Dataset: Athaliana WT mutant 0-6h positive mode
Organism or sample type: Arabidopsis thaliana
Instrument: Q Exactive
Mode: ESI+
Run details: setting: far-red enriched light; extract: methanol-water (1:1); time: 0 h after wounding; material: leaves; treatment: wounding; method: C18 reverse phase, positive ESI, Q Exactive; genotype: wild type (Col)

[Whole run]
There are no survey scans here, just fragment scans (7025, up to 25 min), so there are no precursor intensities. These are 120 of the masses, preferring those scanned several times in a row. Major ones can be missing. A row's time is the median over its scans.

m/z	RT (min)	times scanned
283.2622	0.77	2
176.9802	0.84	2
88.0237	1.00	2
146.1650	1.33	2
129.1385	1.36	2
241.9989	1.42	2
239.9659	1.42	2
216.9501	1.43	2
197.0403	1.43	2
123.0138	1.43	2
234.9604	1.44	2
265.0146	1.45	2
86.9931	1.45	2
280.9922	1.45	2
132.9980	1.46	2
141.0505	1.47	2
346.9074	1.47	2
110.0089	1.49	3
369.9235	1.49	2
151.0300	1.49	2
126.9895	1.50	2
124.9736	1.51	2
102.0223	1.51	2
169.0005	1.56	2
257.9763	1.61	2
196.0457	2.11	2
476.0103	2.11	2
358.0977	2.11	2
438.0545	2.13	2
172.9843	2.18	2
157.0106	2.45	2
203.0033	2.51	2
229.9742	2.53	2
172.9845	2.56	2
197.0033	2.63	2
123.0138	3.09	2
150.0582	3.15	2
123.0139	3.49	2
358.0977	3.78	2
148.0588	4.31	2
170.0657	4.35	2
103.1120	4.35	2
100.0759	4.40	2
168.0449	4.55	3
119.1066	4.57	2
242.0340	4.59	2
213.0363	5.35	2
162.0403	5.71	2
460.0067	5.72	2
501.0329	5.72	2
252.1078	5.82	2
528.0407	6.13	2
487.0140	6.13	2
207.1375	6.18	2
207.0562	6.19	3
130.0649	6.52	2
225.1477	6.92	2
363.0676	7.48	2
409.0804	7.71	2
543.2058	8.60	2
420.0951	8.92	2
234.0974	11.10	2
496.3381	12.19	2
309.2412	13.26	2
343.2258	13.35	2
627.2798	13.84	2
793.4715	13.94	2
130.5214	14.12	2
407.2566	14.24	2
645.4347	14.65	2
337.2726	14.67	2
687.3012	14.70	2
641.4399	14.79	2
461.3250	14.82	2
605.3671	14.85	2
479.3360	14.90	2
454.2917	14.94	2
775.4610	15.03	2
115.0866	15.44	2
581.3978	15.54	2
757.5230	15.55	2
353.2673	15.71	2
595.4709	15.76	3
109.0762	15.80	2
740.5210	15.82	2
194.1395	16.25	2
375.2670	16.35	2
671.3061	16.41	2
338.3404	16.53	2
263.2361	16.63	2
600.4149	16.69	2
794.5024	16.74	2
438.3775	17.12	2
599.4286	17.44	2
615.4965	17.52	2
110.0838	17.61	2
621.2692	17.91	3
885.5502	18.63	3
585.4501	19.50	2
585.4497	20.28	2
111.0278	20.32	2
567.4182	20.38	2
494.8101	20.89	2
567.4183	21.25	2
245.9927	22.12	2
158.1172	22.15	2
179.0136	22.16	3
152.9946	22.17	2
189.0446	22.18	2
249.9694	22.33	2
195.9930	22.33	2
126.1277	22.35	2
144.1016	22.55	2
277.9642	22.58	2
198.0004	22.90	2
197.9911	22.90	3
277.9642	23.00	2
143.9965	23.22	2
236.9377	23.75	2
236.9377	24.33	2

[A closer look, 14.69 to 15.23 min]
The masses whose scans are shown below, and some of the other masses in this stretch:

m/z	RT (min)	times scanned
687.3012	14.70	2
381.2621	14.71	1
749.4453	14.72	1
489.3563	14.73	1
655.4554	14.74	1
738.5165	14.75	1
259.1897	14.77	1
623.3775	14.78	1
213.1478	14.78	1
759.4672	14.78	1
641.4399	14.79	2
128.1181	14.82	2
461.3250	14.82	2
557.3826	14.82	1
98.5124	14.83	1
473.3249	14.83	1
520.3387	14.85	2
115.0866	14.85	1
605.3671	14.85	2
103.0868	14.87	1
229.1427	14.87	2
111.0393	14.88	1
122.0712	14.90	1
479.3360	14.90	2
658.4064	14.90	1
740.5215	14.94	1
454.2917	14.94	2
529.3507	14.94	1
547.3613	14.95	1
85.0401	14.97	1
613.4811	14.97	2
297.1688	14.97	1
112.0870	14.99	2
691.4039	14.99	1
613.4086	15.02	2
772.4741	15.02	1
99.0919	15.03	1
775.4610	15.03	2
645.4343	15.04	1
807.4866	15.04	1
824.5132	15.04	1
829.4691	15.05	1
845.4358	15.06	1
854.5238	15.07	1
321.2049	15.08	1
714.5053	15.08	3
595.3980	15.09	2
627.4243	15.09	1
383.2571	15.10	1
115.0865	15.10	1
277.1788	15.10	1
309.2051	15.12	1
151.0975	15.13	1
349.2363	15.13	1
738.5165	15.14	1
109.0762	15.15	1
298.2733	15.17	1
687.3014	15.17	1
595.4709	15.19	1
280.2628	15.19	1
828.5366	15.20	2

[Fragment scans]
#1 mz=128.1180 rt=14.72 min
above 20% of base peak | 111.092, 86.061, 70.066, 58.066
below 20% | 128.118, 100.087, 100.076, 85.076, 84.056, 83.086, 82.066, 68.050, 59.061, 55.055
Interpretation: Ion formula C6H14N3+; adduct and structure open. (p = 1.00).
Peak formulas, by exact mass: 55.055 = C4H7+ loss of C2H7N3 | 58.066 = C3H8N+ loss of C3H6N2 | 59.061 = C2H7N2+ loss of C4H7N | 70.066 = C4H8N+ loss of C2H6N2 | 82.066 = C5H8N+ loss of CH6N2 | 84.056 = C3H6N3+ loss of C3H8 | 85.076 = C4H9N2+ loss of C2H5N | 100.087 = C4H10N3+ loss of C2H4 | 111.092 = C6H11N2+ loss of NH3 | 128.118 = C6H14N3+ (precursor)
Structure candidates for C6H13N3 [M+H]+, most likely first: 3-(3-aminopropylamino)propanenitrile, N#CCCNCCCN (0.10) | (2-methyl-1,4,5,6-tetrahydropyrimidin-6-yl)methanamine, CC1=NCCC(CN)N1 (0.06) | none of these (0.84)

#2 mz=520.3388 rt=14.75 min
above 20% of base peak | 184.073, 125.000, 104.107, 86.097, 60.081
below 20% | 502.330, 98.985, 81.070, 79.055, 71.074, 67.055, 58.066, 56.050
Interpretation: lysophosphatidylcholine; LPC 18:2; C26H50NO7P; [M+H]+.
Peak formulas, by exact mass: 60.081 = C3H10N+ | 67.055 = C5H7+ | 86.097 = C5H12N+ | 98.985 = H4O4P+ | 104.107 = C5H14NO+ | 125.000 = C2H6O4P+ | 184.073 = C5H15NO4P+

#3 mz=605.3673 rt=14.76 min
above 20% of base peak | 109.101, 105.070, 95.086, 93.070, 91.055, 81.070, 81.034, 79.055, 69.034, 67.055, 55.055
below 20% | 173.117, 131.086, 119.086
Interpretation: Candidate ion formulas, none certain: C34H53O9+, score 0.78. Under C34H53O9+: fragments: 173.117 C9H17O3+, 131.086 C10H11+, 119.086 C9H11+, 109.101 C8H13+, 105.070 C8H9+, 95.086 C7H11+, 93.070 C7H9+, 91.055 C7H7+, 81.070 C6H9+, 81.034 C5H5O+, 79.055 C6H7+, 69.034 C4H5O+, 67.055 C5H7+, 55.055 C4H7+. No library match.

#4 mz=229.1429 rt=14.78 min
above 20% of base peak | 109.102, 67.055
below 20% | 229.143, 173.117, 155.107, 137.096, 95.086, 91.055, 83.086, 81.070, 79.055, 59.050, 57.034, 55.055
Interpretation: C12H21O4+; most likely C12H20O4 as [M+H]+. No structure assigned. (p = 0.94).
Peak formulas, by exact mass: 55.055 = C4H7+ loss of C8H14O4 | 57.034 = C3H5O+ loss of C9H16O3 | 67.055 = C5H7+ loss of C7H14O4 | 81.070 = C6H9+ loss of C6H12O4 | 83.086 = C6H11+ loss of C6H10O4 | 91.055 = C7H7+ | 95.086 = C7H11+ loss of C5H10O4 | 109.102 = C8H13+ loss of C4H8O4 | 137.096 = C9H13O+ loss of C3H8O3 | 155.107 = C9H15O2+ loss of C3H6O2 | 173.117 = C9H17O3+ loss of C3H4O | 229.143 = C12H21O4+ (precursor)

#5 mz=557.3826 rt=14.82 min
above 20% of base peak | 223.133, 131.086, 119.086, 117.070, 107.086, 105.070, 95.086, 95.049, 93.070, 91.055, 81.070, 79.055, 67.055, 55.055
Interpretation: Ion formula C34H53O6+; adduct and structure open. (p = 0.96).
Peak formulas, by exact mass: 55.055 = C4H7+ | 67.055 = C5H7+ | 79.055 = C6H7+ | 81.070 = C6H9+ | 91.055 = C7H7+ | 93.070 = C7H9+ | 95.049 = C6H7O+ | 95.086 = C7H11+ | 105.070 = C8H9+ | 107.086 = C8H11+ | 117.070 = C9H9+ | 119.086 = C9H11+ | 131.086 = C10H11+ | 223.133 = C13H19O3+

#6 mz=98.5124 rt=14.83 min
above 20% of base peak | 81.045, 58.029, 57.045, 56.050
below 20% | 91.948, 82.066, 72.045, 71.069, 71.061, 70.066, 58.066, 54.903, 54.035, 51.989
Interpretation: No formula scored well. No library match.

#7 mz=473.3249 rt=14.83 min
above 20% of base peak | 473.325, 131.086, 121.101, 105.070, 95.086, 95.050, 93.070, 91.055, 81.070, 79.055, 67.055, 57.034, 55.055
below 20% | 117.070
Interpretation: Ion formula C29H45O5+; adduct and structure open. (p = 0.96).
Peak formulas, by exact mass: 55.055 = C4H7+ | 57.034 = C3H5O+ | 67.055 = C5H7+ | 79.055 = C6H7+ | 81.070 = C6H9+ | 91.055 = C7H7+ | 93.070 = C7H9+ | 95.050 = C6H7O+ | 95.086 = C7H11+ | 105.070 = C8H9+ | 117.070 = C9H9+ | 121.101 = C9H13+ | 131.086 = C10H11+ | 473.325 = C29H45O5+ (precursor)

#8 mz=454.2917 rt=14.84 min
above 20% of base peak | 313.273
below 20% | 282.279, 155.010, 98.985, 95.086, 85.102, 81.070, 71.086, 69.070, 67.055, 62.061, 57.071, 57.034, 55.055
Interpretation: [M+H]+ of LPE 16:0, C21H44NO7P (rule-based lipid annotation).
Peak formulas, by exact mass: 57.071 = C4H9+ | 62.061 = C2H8NO+ | 67.055 = C5H7+ | 69.070 = C5H9+ | 71.086 = C5H11+ | 85.102 = C6H13+ | 95.086 = C7H11+ | 98.985 = H4O4P+ | 155.010 = C3H8O5P+ | 282.279 = C18H36NO+ loss of C3H9O6P | 313.273 = C19H37O3+ loss of C2H8NO4P

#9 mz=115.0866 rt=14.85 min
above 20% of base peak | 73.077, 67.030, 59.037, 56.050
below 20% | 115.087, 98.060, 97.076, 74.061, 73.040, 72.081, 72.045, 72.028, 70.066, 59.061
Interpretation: C5H11N2O+; most likely C5H10N2O as [M+H]+. No structure assigned. (p = 0.92).
Peak formulas, by exact mass: 56.050 = C3H6N+ loss of C2H5NO | 59.061 = C2H7N2+ loss of C3H4O | 67.030 = C3H3N2+ | 70.066 = C4H8N+ loss of CH3NO | 72.045 = C3H6NO+ loss of C2H5N | 72.081 = C4H10N+ loss of HNCO | 73.040 = C2H5N2O+ loss of C3H6 | 73.077 = C3H9N2+ loss of C2H2O | 74.061 = C3H8NO+ loss of C2H3N | 97.076 = C5H9N2+ loss of H2O | 98.060 = C5H8NO+ loss of NH3 | 115.087 = C5H11N2O+ (precursor)

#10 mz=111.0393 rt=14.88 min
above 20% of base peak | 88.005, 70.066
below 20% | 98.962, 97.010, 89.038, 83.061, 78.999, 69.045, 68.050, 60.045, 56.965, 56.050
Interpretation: No formula scored well. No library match.

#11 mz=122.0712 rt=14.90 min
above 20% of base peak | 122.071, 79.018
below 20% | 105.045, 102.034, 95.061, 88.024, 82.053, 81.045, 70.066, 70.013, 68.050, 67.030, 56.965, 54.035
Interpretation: Ion formula C6H8N3+; adduct and structure open. This scan alone may not settle the call.

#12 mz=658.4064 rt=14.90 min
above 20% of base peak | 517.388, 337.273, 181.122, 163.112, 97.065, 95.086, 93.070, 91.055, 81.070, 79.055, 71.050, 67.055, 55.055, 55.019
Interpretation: Ion formula probably C34H61NO9P+. (p = 0.54).
Peak formulas, by exact mass: 55.019 = C3H3O+ | 55.055 = C4H7+ | 67.055 = C5H7+ | 71.050 = C4H7O+ | 79.055 = C6H7+ | 81.070 = C6H9+ | 91.055 = C7H7+ | 93.070 = C7H9+ | 95.086 = C7H11+ | 97.065 = C6H9O+ | 163.112 = C11H15O+ | 181.122 = C11H17O2+ | 337.273 = C21H37O3+ | 517.388 = C32H53O5+ loss of C2H8NO4P

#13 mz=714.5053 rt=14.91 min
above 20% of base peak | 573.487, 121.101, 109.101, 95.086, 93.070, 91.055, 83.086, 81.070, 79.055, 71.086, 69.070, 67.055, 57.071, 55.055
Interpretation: PE 34:3, C39H72NO8P, [M+H]+; phosphatidylethanolamine by its class-specific fragments.
Peak formulas, by exact mass: 55.055 = C4H7+ | 57.071 = C4H9+ | 67.055 = C5H7+ | 69.070 = C5H9+ | 71.086 = C5H11+ | 79.055 = C6H7+ | 81.070 = C6H9+ | 83.086 = C6H11+ | 91.055 = C7H7+ | 93.070 = C7H9+ | 95.086 = C7H11+ | 109.101 = C8H13+ | 121.101 = C9H13+ | 573.487 = C37H65O4+ loss of C2H8NO4P

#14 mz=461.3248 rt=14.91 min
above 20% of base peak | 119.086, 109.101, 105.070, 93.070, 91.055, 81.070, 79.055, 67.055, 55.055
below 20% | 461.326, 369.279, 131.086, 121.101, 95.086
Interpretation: Ion formula C28H45O5+; adduct and structure open. (p = 0.99).
Peak formulas, by exact mass: 55.055 = C4H7+ | 67.055 = C5H7+ | 79.055 = C6H7+ | 81.070 = C6H9+ | 91.055 = C7H7+ | 93.070 = C7H9+ | 95.086 = C7H11+ | 105.070 = C8H9+ | 109.101 = C8H13+ | 119.086 = C9H11+ | 121.101 = C9H13+ | 131.086 = C10H11+ | 369.279 = C25H37O2+ loss of C3H8O3 | 461.326 = C28H45O5+ (precursor)

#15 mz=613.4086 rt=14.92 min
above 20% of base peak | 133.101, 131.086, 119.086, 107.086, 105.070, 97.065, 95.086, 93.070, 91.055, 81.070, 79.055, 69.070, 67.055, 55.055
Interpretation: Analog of carbenoxolone (CC1(C(=O)O)CCC2(C)CCC3(C)C(=CC(=O)C4C5(C)CCC(OC(=O)CCC(=O)O)C(C)(C)C5CCC43C)C2C1); mass difference +42.0470, +C3H6. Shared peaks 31, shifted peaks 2. That gives C37H56O7 ([M+H]+). The scaffold is a hypothesis.
Peak formulas, by exact mass: 55.055 = C4H7+ | 67.055 = C5H7+ | 69.070 = C5H9+ | 79.055 = C6H7+ | 81.070 = C6H9+ | 91.055 = C7H7+ | 93.070 = C7H9+ | 95.086 = C7H11+ | 97.065 = C6H9O+ | 105.070 = C8H9+ | 107.086 = C8H11+ | 119.086 = C9H11+ | 131.086 = C10H11+ | 133.101 = C10H13+

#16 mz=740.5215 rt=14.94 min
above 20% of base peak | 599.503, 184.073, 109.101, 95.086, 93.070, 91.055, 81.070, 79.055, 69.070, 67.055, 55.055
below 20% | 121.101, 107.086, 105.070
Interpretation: Ion formula C41H75NO8P+; adduct and structure open. (p = 0.99). Likely class: Glycerophospholipids.
Peak formulas, by exact mass: 55.055 = C4H7+ | 67.055 = C5H7+ | 69.070 = C5H9+ | 79.055 = C6H7+ | 81.070 = C6H9+ | 91.055 = C7H7+ | 93.070 = C7H9+ | 95.086 = C7H11+ | 105.070 = C8H9+ | 107.086 = C8H11+ | 109.101 = C8H13+ | 121.101 = C9H13+ | 184.073 = C5H15NO4P+ | 599.503 = C39H67O4+ loss of C2H8NO4P

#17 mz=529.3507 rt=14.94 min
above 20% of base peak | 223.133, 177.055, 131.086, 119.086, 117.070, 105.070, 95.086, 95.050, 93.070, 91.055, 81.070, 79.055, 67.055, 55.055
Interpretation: Ion formula C32H49O6+; adduct and structure open. (p = 0.98).
Peak formulas, by exact mass: 55.055 = C4H7+ | 67.055 = C5H7+ | 79.055 = C6H7+ | 81.070 = C6H9+ | 91.055 = C7H7+ | 93.070 = C7H9+ | 95.050 = C6H7O+ | 95.086 = C7H11+ | 105.070 = C8H9+ | 117.070 = C9H9+ | 119.086 = C9H11+ | 131.086 = C10H11+ | 177.055 = C10H9O3+ | 223.133 = C13H19O3+

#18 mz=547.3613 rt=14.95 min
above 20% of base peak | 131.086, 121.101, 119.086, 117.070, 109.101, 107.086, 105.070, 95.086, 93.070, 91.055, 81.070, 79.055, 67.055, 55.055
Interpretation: Ion formula C32H51O7+; adduct and structure open. This ion alone may not settle the call. (p = 0.92).
Peak formulas, by exact mass: 55.055 = C4H7+ | 67.055 = C5H7+ | 79.055 = C6H7+ | 81.070 = C6H9+ | 91.055 = C7H7+ | 93.070 = C7H9+ | 95.086 = C7H11+ | 105.070 = C8H9+ | 107.086 = C8H11+ | 109.101 = C8H13+ | 117.070 = C9H9+ | 119.086 = C9H11+ | 121.101 = C9H13+ | 131.086 = C10H11+

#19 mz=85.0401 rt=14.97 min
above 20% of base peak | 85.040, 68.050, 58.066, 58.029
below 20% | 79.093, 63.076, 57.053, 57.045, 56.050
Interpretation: Precursor loses HCN to 58.029. By mass alone: 58.029 C2H4NO+, 57.045 C2H5N2+. No formula scored well. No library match.

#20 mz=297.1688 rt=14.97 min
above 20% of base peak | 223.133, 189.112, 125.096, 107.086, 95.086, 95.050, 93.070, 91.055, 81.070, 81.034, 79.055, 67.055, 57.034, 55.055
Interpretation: Ion formula C16H25O5+; adduct and structure open. (p = 0.94).
Peak formulas, by exact mass: 55.055 = C4H7+ | 57.034 = C3H5O+ | 67.055 = C5H7+ | 79.055 = C6H7+ | 81.034 = C5H5O+ | 81.070 = C6H9+ | 91.055 = C7H7+ | 93.070 = C7H9+ | 95.050 = C6H7O+ | 95.086 = C7H11+ | 107.086 = C8H11+ loss of C8H14O5 | 125.096 = C8H13O+ loss of C8H12O4 | 189.112 = C9H17O4+ loss of C7H8O | 223.133 = C13H19O3+ loss of C3H6O2

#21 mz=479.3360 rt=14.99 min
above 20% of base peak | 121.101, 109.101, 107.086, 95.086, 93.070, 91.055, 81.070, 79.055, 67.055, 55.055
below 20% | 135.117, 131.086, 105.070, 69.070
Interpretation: Ion formula probably C28H47O6+.
Peak formulas, by exact mass: 55.055 = C4H7+ | 67.055 = C5H7+ | 69.070 = C5H9+ | 79.055 = C6H7+ | 81.070 = C6H9+ | 91.055 = C7H7+ | 93.070 = C7H9+ | 95.086 = C7H11+ | 105.070 = C8H9+ | 107.086 = C8H11+ | 109.101 = C8H13+ | 121.101 = C9H13+ | 131.086 = C10H11+ | 135.117 = C10H15+

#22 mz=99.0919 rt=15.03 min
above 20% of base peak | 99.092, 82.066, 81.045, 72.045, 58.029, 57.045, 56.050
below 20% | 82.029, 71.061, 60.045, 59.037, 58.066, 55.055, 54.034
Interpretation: Ion formula C5H11N2+; adduct and structure open. (p = 0.99).
Peak formulas, by exact mass: 54.034 = C3H4N+ loss of C2H7N | 56.050 = C3H6N+ loss of C2H5N | 57.045 = C2H5N2+ loss of C3H6 | 58.066 = C3H8N+ loss of C2H3N | 71.061 = C3H7N2+ loss of C2H4 | 82.066 = C5H8N+ loss of NH3 | 99.092 = C5H11N2+ (precursor)

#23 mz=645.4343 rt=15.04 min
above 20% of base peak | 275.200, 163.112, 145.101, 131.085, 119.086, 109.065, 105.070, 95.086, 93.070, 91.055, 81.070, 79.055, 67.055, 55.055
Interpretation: Ion formula C38H61O8+; adduct and structure open. (p = 0.93).
Peak formulas, by exact mass: 55.055 = C4H7+ | 67.055 = C5H7+ | 79.055 = C6H7+ | 81.070 = C6H9+ | 91.055 = C7H7+ | 93.070 = C7H9+ | 95.086 = C7H11+ | 105.070 = C8H9+ | 109.065 = C7H9O+ | 119.086 = C9H11+ | 131.085 = C10H11+ | 145.101 = C11H13+ | 163.112 = C11H15O+

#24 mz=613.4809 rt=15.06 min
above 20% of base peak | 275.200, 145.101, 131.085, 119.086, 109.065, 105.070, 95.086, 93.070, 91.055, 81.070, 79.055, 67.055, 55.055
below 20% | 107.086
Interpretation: Ion formula probably C39H65O5+.
Peak formulas, by exact mass: 55.055 = C4H7+ | 67.055 = C5H7+ | 79.055 = C6H7+ | 81.070 = C6H9+ | 91.055 = C7H7+ | 93.070 = C7H9+ | 95.086 = C7H11+ | 105.070 = C8H9+ | 107.086 = C8H11+ | 109.065 = C7H9O+ | 119.086 = C9H11+ | 131.085 = C10H11+ | 145.101 = C11H13+

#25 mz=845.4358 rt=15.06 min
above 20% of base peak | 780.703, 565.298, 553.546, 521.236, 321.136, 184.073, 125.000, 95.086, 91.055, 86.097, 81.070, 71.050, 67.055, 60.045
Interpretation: By mass alone: 95.086 C7H11+, 91.055 C7H7+, 86.097 C5H12N+, 81.070 C6H9+, 71.050 C4H7O+, 67.055 C5H7+, 60.045 C2H6NO+. Possible markers: 91.055 (benzyl or tropylium). No formula scored well. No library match.

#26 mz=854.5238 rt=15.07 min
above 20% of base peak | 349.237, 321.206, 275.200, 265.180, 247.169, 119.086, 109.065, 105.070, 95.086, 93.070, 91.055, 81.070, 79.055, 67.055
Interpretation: Ion formula probably C45H76NO14+. (p = 0.86).
Peak formulas, by exact mass: 67.055 = C5H7+ | 79.055 = C6H7+ | 81.070 = C6H9+ | 91.055 = C7H7+ | 93.070 = C7H9+ | 95.086 = C7H11+ | 105.070 = C8H9+ | 109.065 = C7H9O+ | 119.086 = C9H11+ | 247.169 = C16H23O2+ | 265.180 = C16H25O3+ | 321.206 = C19H29O4+ | 349.237 = C21H33O4+

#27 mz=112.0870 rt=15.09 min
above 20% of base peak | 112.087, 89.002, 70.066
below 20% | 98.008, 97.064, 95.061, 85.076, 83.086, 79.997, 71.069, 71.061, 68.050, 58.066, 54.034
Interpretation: C5H10N3+; most likely C5H9N3 as [M+H]+. No structure assigned. (p = 0.97). Likely class: Azoles.
Peak formulas, by exact mass: 54.034 = C3H4N+ loss of C2H6N2 | 58.066 = C3H8N+ loss of C2H2N2 | 68.050 = C4H6N+ loss of CH4N2 | 70.066 = C4H8N+ loss of CH2N2 | 71.061 = C3H7N2+ loss of C2H3N | 85.076 = C4H9N2+ loss of HCN | 95.061 = C5H7N2+ loss of NH3 | 112.087 = C5H10N3+ (precursor)
Structure candidates for C5H9N3 [M+H]+, most likely first: 4,5-dimethyl-1H-imidazol-2-amine, Cc1nc(N)[nH]c1C (0.15) | 3,5-dimethyl-4H-imidazol-2-imine, CC1=NC(=N)N(C)C1 (0.05) | 4-methyl-1,4-dihydropyrimidin-2-amine, CC1C=CNC(N)=N1 (0.04) | none of these (0.76)

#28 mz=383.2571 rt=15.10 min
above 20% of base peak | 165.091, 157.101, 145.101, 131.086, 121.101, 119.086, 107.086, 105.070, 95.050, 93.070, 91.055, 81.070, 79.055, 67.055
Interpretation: Level 3: related to the [M+H-H2O]+ ion of 5-[2-(furan-3-yl)ethyl]-8-hydroxy-5,6,8a-trimethyl-3,4,4a,6,7,8-hexahydronaphthalene-1-carboxylic acid, CC1CC(O)C2(C)C(C(=O)O)=CCCC2C1(C)CCc1ccoc1, with +C5H8 (+68.0626 Da). 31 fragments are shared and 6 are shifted. Ion formula C25H35O3+. The scaffold is a hypothesis.
Peak formulas, by exact mass: 67.055 = C5H7+ | 79.055 = C6H7+ | 81.070 = C6H9+ | 91.055 = C7H7+ | 93.070 = C7H9+ | 95.050 = C6H7O+ | 105.070 = C8H9+ | 107.086 = C8H11+ | 119.086 = C9H11+ | 121.101 = C9H13+ | 131.086 = C10H11+ | 145.101 = C11H13+ | 157.101 = C12H13+

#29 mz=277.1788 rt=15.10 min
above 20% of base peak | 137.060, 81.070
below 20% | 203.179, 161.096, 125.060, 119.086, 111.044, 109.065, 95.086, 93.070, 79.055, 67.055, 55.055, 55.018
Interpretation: Ion formula C17H25O3+; adduct and structure open. (p = 1.00).
Peak formulas, by exact mass: 55.018 = C3H3O+ | 55.055 = C4H7+ | 67.055 = C5H7+ | 79.055 = C6H7+ loss of C11H18O3 | 81.070 = C6H9+ loss of C11H16O3 | 93.070 = C7H9+ loss of C10H16O3 | 95.086 = C7H11+ loss of C10H14O3 | 109.065 = C7H9O+ loss of C10H16O2 | 111.044 = C6H7O2+ loss of C11H18O | 119.086 = C9H11+ loss of C8H14O3 | 125.060 = C7H9O2+ loss of C10H16O | 137.060 = C8H9O2+ loss of C9H16O | 161.096 = C11H13O+ loss of C6H12O2 | 203.179 = C15H23+ loss of C2H2O3

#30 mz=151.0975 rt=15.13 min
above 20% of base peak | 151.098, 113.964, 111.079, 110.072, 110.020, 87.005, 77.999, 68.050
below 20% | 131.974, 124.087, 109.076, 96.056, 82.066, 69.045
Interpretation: Ion formula C7H11N4+; adduct and structure open. (p = 0.94).
Peak formulas, by exact mass: 68.050 = C4H6N+ loss of C3H5N3 | 69.045 = C3H5N2+ loss of C4H6N2 | 82.066 = C5H8N+ loss of C2H3N3 | 96.056 = C4H6N3+ loss of C3H5N | 109.076 = C6H9N2+ loss of CH2N2 | 110.072 = C5H8N3+ loss of C2H3N | 124.087 = C6H10N3+ loss of HCN | 151.098 = C7H11N4+ (precursor)

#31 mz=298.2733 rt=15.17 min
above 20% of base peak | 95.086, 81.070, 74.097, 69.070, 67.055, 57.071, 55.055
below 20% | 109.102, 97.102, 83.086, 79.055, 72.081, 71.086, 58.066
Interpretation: Ion formula C18H36NO2+; adduct and structure open. (p = 1.00).
Peak formulas, by exact mass: 55.055 = C4H7+ | 57.071 = C4H9+ | 67.055 = C5H7+ | 69.070 = C5H9+ | 71.086 = C5H11+ | 79.055 = C6H7+ | 81.070 = C6H9+ | 83.086 = C6H11+ | 95.086 = C7H11+ | 97.102 = C7H13+ | 109.102 = C8H13+ loss of C10H23NO2

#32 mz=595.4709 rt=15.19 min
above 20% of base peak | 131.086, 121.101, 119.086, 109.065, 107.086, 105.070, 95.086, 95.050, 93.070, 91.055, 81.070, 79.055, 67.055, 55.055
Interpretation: Ion formula C39H63O4+; adduct and structure open. (p = 0.97).
Peak formulas, by exact mass: 55.055 = C4H7+ | 67.055 = C5H7+ | 79.055 = C6H7+ | 81.070 = C6H9+ | 91.055 = C7H7+ | 93.070 = C7H9+ | 95.050 = C6H7O+ | 95.086 = C7H11+ | 105.070 = C8H9+ | 107.086 = C8H11+ | 109.065 = C7H9O+ | 119.086 = C9H11+ | 121.101 = C9H13+ | 131.086 = C10H11+

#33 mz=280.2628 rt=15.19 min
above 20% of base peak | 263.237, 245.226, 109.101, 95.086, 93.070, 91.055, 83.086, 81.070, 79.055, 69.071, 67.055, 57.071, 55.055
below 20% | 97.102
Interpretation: Ion formula C18H34NO+; adduct and structure open. (p = 1.00). Likely class: Fatty Acyls.
Peak formulas, by exact mass: 55.055 = C4H7+ | 57.071 = C4H9+ | 67.055 = C5H7+ | 69.071 = C5H9+ | 79.055 = C6H7+ | 81.070 = C6H9+ loss of C12H25NO | 83.086 = C6H11+ loss of C12H23NO | 91.055 = C7H7+ | 93.070 = C7H9+ loss of C11H25NO | 95.086 = C7H11+ loss of C11H23NO | 97.102 = C7H13+ loss of C11H21NO | 109.101 = C8H13+ loss of C10H21NO | 245.226 = C18H29+ loss of H2O + NH3 | 263.237 = C18H31O+ loss of NH3

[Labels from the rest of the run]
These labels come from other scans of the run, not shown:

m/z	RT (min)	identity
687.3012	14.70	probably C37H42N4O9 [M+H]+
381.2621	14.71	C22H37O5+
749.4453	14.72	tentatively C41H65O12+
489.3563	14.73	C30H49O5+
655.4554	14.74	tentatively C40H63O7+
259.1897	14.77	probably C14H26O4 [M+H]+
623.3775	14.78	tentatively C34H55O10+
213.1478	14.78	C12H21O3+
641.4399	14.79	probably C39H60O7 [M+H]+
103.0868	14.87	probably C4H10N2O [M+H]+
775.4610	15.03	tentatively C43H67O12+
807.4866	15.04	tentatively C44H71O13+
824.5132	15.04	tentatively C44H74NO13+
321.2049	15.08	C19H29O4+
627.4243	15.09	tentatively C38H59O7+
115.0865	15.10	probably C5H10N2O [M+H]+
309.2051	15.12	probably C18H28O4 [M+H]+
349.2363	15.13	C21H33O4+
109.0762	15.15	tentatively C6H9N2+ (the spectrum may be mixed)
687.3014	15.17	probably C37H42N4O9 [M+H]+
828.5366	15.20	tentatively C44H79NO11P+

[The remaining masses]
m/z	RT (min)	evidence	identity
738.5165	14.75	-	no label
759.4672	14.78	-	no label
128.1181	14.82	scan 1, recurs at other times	C6H14N3+ (perhaps background, or a peak's tail)
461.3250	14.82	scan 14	C28H45O5+
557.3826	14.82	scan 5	C34H53O6+
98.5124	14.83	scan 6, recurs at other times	no label (perhaps background, or a peak's tail)
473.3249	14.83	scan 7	C29H45O5+
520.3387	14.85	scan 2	LPC 18:2, C26H50NO7P [M+H]+
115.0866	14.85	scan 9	probably C5H10N2O [M+H]+
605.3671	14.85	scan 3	no label
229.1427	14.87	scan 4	probably C12H20O4 [M+H]+
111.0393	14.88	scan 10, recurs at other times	no label (perhaps background, or a peak's tail)
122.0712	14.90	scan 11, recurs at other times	probably C6H8N3+ (perhaps background, or a peak's tail)
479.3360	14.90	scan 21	tentatively C28H47O6+
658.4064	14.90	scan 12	tentatively C34H61NO9P+
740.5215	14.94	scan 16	C41H75NO8P+
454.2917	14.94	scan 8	LPE 16:0, C21H44NO7P [M+H]+
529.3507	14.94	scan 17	C32H49O6+
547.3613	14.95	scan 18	probably C32H51O7+
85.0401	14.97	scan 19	no label
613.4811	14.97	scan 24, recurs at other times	tentatively C39H65O5+ (perhaps background, or a peak's tail)
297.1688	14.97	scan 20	C16H25O5+
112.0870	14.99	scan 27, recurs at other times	probably C5H9N3 [M+H]+ (perhaps background, or a peak's tail)
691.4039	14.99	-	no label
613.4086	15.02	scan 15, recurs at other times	probably C37H56O7 [M+H]+ (perhaps background, or a peak's tail)
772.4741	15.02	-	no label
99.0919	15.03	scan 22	C5H11N2+
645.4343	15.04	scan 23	C38H61O8+
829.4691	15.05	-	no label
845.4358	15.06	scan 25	no label
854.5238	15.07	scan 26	tentatively C45H76NO14+
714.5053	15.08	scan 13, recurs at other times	PE 34:3, C39H72NO8P [M+H]+ (perhaps background, or a peak's tail)
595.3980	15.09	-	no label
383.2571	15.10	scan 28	C25H35O3+
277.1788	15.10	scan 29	C17H25O3+
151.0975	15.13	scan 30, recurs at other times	C7H11N4+ (perhaps background, or a peak's tail)
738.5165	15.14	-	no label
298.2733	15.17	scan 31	C18H36NO2+
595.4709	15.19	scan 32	C39H63O4+
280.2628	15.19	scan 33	C18H34NO+